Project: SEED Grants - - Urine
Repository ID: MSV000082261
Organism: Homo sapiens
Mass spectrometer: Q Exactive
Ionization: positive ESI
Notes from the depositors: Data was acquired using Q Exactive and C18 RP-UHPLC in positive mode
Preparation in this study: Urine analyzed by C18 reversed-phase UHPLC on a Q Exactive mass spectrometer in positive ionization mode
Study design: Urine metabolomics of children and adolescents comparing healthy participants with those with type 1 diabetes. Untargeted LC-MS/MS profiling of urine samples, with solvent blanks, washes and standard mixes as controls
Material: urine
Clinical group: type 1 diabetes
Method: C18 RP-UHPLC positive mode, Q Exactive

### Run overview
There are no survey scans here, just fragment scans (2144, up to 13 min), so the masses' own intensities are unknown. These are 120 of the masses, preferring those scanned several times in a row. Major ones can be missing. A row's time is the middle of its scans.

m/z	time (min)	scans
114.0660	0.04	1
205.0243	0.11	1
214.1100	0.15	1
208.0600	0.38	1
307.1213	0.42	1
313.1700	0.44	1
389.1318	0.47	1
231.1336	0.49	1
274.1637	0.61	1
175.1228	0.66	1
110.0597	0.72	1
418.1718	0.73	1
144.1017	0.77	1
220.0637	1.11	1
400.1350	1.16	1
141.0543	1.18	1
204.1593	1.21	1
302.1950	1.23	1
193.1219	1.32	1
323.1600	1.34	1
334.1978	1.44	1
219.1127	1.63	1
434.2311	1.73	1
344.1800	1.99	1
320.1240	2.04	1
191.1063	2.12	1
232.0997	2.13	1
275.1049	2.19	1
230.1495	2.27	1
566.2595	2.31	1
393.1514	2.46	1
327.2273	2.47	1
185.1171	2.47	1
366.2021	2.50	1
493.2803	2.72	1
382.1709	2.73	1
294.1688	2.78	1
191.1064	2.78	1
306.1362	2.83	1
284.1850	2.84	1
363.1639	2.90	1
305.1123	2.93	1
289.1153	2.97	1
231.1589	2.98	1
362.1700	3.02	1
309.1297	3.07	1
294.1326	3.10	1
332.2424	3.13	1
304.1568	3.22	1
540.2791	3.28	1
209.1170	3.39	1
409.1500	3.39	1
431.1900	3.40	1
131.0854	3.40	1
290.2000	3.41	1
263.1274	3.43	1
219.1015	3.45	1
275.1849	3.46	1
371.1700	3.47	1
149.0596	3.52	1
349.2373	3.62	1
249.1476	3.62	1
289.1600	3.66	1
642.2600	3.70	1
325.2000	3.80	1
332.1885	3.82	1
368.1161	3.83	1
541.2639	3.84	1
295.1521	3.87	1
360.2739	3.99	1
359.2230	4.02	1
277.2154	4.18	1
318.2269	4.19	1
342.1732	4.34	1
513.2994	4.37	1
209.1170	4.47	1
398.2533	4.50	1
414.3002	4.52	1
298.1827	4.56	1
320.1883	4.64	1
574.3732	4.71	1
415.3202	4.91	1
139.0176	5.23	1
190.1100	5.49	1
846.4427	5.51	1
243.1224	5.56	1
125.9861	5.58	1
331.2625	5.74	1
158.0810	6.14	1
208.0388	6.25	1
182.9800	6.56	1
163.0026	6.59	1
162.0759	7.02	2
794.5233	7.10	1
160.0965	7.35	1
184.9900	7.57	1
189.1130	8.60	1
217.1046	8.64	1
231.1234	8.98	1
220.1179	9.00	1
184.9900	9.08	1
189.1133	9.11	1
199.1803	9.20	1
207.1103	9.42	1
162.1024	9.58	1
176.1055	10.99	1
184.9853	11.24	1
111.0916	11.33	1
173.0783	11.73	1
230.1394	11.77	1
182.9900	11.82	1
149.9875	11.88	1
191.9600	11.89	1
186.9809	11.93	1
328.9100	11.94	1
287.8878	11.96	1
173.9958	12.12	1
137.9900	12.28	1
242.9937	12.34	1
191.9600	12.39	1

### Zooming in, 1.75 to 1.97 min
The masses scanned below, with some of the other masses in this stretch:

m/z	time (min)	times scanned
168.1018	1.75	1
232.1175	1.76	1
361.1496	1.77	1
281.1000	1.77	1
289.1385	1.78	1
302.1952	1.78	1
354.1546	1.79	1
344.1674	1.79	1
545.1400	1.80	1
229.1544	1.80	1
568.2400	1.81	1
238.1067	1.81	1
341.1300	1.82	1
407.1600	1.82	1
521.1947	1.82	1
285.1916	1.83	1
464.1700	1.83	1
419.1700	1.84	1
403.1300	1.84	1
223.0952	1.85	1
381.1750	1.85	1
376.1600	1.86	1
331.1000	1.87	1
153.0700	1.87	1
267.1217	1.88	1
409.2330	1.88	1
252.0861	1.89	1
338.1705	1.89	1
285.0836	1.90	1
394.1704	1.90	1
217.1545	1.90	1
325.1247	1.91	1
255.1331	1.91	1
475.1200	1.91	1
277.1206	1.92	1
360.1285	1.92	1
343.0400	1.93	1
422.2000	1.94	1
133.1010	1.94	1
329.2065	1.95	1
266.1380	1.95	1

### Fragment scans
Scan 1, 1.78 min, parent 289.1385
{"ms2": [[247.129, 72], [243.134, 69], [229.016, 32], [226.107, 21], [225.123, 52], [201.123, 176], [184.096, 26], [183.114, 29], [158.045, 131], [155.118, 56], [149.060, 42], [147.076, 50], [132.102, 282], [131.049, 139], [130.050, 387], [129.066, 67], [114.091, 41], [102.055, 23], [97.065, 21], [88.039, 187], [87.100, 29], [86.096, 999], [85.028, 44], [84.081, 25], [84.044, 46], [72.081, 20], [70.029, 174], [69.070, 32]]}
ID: Peaks explained: 201.123 C9H17N2O3+, 132.102 C6H14NO2+, 130.050 C5H8NO3+, 88.039 C3H6NO2+, 86.096 C5H12N+, 70.029 C3H4NO+. Likely formula C12H20N2O6 ([M+H]+, ion C12H21N2O6+). Class: Carboxylic acids and derivatives.

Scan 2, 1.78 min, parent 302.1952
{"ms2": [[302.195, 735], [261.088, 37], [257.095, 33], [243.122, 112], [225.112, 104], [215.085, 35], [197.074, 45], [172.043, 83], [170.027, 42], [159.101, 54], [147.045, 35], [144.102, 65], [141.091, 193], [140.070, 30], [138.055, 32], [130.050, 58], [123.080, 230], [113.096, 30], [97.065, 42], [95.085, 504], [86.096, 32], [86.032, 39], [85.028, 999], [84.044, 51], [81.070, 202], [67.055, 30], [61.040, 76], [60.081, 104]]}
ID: Assigned ions: 243.122 C12H19O5+, 141.091 C8H13O2+, 123.080 C8H11O+, 95.085 C7H11+, 85.028 C4H5O2+, 81.070 C6H9+. Lipid: CAR 8:1;O (C15H27NO5, [M+H]+).

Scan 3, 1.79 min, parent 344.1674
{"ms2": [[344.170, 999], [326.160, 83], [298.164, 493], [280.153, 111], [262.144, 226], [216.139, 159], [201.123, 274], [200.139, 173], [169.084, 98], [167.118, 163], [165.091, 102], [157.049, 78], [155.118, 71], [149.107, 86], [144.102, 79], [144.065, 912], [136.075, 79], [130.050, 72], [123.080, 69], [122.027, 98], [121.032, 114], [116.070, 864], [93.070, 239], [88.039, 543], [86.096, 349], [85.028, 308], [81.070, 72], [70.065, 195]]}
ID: Mass differences fit CH2O2 + H2O to 280.153. Likely formula C16H25NO7 ([M+H]+, ion C16H26NO7+). Class: Carboxylic acids and derivatives.

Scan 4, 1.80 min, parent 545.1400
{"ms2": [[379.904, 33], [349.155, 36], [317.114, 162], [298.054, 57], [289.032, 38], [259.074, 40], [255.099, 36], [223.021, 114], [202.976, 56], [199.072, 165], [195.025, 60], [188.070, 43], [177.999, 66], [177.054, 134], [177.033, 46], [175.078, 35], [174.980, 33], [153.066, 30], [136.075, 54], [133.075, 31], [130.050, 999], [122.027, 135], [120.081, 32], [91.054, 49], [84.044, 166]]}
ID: Fragments: 199.072 C8H11N2O4+, 130.050 C5H8NO3+, 84.044 C4H6NO+. Likely formula C21H28N4O9S2 ([M+H]+, ion C21H29N4O9S2+). Class: Carboxylic acids and derivatives.
Possible structures for C21H28N4O9S2 [M+H]+ (probability):
- NC(CSSCC(NC(=O)CCC(NC(=O)Cc1ccccc1)C(=O)O)C(=O)NCC(=O)O)C(=O)O (in silico) 0.20
- not listed 0.80

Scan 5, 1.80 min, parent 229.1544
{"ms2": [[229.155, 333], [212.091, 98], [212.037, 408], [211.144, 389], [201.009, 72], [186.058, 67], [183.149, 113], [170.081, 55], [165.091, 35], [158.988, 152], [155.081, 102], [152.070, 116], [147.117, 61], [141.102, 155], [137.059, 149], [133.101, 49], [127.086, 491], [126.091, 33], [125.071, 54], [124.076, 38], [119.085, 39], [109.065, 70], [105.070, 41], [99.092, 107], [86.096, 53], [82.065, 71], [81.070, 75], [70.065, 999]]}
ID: Assigned product ions: 127.086 C6H11N2O+, 70.065 C4H8N+. Likely formula C11H20N2O3 ([M+H]+, ion C11H21N2O3+). Class: Carboxylic acids and derivatives.

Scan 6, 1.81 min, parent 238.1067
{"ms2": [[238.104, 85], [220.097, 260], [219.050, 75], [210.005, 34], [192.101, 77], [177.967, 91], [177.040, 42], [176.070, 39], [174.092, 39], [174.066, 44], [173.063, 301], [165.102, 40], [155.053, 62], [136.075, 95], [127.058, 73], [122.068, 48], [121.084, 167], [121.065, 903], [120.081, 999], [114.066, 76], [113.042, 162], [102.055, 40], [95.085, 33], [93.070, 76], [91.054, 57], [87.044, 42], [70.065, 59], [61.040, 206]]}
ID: Likely formula C12H15NO4 ([M+H]+, ion C12H16NO4+).
Possible structures for C12H15NO4 [M+H]+ (probability):
- phenylacetylthreonine, CC(O)C(NC(=O)Cc1ccccc1)C(=O)O 0.19
- not listed 0.81

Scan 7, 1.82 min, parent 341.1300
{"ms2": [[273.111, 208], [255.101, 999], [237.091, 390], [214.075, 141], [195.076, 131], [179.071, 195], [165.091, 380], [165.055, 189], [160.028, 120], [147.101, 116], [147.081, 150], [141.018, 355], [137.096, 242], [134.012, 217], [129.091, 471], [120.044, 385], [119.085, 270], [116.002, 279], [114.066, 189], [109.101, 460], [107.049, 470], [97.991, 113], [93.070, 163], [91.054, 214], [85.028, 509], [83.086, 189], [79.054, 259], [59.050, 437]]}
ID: Low-mass fragments fit 129.091 C7H13O2+, 109.101 C8H13+, 107.049 C7H7O+, 85.028 C4H5O2+, 59.050 C3H7O+. No confident formula. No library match.

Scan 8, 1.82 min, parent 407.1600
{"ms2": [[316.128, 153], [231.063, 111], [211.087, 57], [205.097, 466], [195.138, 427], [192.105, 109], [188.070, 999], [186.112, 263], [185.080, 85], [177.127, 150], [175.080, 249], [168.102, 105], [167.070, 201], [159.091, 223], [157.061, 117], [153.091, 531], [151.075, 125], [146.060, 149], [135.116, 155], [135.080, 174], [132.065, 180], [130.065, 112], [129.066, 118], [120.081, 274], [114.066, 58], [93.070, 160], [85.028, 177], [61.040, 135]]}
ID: Tentative formulas, best first: C23H23N2O5+, score 0.71. Top candidate: [M+H]+ of C23H22N2O5. If C23H23N2O5+: peaks explained: 205.097 C11H13N2O2+, 188.070 C11H10NO2+, 186.112 C9H16NO3+, 159.091 C10H11N2+, 153.091 C9H13O2+, 120.081 C8H10N+. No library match.

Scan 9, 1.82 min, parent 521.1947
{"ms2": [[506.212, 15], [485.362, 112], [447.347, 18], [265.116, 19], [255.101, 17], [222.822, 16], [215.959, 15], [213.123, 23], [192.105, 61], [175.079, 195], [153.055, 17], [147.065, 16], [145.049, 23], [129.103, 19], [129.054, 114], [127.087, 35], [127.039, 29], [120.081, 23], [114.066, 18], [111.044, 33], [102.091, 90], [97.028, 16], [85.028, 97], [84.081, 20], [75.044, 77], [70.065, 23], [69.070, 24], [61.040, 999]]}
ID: Low-mass fragments fit 102.091 C5H12NO+, 85.028 C4H5O2+, 75.044 C3H7O2+. Tentative formulas, best first: C25H33N2O8S+, score 0.25. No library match.

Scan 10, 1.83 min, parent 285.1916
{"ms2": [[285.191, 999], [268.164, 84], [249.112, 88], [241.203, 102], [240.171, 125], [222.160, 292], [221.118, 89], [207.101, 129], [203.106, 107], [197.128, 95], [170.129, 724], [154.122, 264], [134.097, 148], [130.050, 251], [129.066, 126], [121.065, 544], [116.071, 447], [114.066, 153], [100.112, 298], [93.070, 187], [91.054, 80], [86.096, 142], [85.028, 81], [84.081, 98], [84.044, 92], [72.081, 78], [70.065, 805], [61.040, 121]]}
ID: Fragment formulas: 222.160 C12H20N3O+, 170.129 C8H16N3O+, 121.065 C8H9O+, 116.071 C5H10NO2+, 100.112 C6H14N+, 70.065 C4H8N+. Likely formula C13H24N4O3 ([M+H]+, ion C13H25N4O3+). Class: Carboxylic acids and derivatives.

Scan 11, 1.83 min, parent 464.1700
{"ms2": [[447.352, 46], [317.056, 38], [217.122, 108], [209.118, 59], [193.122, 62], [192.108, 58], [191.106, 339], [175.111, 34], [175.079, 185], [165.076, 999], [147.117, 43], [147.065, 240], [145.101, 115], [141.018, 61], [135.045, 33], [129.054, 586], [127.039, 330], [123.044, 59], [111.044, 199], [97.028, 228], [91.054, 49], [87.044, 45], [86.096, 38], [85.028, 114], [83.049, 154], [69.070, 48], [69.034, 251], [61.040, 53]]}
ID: Low-mass fragments fit 129.054 C6H9O3+, 127.039 C6H7O3+, 111.044 C6H7O2+, 97.028 C5H5O2+, 69.034 C4H5O+. Tentative formulas, best first: C18H30N3O9S+, score 0.16; C21H31NNaO7S+, score 0.08. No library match.

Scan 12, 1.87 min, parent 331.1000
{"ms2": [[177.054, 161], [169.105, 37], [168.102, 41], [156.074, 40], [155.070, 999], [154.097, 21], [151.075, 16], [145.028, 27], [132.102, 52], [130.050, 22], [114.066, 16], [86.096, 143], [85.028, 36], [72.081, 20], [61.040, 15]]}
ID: Low-mass fragments fit 155.070 C8H11O3+, 86.096 C5H12N+. No confident formula. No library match.

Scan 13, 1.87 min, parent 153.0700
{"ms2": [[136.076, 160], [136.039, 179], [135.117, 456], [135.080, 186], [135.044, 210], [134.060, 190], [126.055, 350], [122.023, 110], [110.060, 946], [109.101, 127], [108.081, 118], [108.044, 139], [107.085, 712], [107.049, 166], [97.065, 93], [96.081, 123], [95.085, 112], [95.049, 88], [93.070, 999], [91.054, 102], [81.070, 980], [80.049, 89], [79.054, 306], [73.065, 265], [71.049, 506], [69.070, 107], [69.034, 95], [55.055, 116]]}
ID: Low-mass fragments fit 73.065 C4H9O+. No confident formula. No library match.

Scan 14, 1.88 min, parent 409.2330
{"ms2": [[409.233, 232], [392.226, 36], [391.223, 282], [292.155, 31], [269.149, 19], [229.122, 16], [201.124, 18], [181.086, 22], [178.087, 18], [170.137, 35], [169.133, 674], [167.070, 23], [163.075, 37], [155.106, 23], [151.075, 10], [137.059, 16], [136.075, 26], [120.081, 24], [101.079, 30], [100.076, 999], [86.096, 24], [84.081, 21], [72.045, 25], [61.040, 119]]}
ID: Fragments: 391.223 C21H31N2O5+, 169.133 C9H17N2O+, 100.076 C5H10NO+. Level 4: C21H32N2O6 | [M+H]+.

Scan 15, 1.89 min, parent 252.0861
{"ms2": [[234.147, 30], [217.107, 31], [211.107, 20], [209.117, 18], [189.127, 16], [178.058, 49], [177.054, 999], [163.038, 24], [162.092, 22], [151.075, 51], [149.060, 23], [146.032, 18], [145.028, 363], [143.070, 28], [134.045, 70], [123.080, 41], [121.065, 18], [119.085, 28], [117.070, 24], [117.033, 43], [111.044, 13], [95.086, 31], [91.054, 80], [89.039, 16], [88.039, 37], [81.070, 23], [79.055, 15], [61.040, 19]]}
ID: Fragments: 177.054 C10H9O3+, 145.028 C9H5O2+, 134.045 C4H8NO4+, 91.054 C7H7+. The ion is C12H14NO5+.

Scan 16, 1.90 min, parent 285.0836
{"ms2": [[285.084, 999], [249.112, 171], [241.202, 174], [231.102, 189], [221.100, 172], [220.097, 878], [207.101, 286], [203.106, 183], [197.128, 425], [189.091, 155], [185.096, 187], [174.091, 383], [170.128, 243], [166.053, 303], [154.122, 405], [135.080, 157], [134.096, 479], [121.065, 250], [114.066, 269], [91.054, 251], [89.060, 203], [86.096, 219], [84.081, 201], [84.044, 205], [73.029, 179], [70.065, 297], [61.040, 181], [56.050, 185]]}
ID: Likely formula C13H14N2O4 ([M+Na]+, ion C13H14N2NaO4+). Class: Indoles and derivatives. Another ion of the same compound would help confirm this.

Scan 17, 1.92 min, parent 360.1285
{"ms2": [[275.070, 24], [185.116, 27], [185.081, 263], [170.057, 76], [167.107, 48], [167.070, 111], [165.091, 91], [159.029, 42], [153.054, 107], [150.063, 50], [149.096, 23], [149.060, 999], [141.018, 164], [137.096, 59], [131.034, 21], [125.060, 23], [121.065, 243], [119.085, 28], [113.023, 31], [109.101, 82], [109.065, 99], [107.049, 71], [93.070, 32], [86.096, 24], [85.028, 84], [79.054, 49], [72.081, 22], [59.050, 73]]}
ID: Assigned ions: 185.081 C9H13O4+, 149.060 C9H9O2+. Likely formula C15H18O9 ([M+NH4]+, ion C15H22NO9+). Class: Organooxygen compounds.
Possible structures for C15H18O9 [M+NH4]+ (probability):
- O=C(CCc1cccc(O)c1)OC1OC(C(=O)O)C(O)C(O)C1O 0.10
- not listed 0.90

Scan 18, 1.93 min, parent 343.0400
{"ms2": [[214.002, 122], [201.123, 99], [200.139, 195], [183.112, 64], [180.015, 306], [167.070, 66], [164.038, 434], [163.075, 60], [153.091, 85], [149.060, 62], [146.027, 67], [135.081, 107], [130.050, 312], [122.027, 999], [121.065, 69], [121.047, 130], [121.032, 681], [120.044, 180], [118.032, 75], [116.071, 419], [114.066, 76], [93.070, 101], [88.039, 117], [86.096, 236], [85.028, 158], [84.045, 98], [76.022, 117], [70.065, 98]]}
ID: Low-mass fragments fit 130.050 C5H8NO3+, 116.071 C5H10NO2+, 88.039 C3H6NO2+, 86.096 C5H12N+, 85.028 C4H5O2+. Possible markers: 86.096 (leucine or isoleucine immonium). No confident formula. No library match.

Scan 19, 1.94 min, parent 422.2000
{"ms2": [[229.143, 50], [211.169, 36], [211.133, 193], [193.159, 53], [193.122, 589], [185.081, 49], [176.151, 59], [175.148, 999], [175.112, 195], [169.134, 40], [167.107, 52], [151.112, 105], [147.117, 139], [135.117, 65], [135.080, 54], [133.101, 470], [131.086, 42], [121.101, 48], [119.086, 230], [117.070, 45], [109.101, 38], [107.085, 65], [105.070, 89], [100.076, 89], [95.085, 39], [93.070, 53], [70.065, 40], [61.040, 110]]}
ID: Peaks explained: 193.122 C12H17O2+, 175.148 C13H19+, 133.101 C10H13+, 119.086 C9H11+. Likely formula C18H28O10 ([M+NH4]+, ion C18H32NO10+).

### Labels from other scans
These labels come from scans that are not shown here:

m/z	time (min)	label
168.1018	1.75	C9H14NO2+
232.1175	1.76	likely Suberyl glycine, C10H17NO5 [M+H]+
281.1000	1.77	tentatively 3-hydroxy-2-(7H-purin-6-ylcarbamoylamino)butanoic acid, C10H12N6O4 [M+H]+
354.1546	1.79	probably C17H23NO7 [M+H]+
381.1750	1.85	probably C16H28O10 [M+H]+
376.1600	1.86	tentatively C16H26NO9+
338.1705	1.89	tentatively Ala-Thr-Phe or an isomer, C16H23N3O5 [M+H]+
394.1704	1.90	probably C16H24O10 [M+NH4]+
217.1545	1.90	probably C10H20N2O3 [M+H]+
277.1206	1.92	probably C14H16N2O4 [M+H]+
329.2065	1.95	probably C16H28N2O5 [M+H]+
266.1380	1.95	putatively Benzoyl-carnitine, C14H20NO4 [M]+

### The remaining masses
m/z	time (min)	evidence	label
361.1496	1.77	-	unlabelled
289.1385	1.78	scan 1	probably C12H20N2O6 [M+H]+
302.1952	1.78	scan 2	CAR 8:1;O, C15H27NO5 [M+H]+
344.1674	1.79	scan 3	probably C16H25NO7 [M+H]+
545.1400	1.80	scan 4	probably C21H28N4O9S2 [M+H]+
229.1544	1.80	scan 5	probably C11H20N2O3 [M+H]+
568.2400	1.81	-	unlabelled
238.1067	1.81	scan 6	probably C12H15NO4 [M+H]+
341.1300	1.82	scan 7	unlabelled
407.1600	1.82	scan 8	unlabelled
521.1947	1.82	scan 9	unlabelled
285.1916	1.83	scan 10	probably C13H24N4O3 [M+H]+
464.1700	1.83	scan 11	unlabelled
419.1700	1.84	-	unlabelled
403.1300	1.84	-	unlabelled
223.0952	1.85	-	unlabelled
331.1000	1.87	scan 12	unlabelled
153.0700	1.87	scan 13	unlabelled
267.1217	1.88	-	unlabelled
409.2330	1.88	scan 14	probably C21H32N2O6 [M+H]+
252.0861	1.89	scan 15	C12H14NO5+
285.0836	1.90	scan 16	probably C13H14N2O4 [M+Na]+
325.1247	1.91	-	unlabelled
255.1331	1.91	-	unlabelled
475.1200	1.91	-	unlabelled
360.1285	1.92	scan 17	probably C15H18O9 [M+NH4]+
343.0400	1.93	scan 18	unlabelled
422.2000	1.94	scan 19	probably C18H28O10 [M+NH4]+
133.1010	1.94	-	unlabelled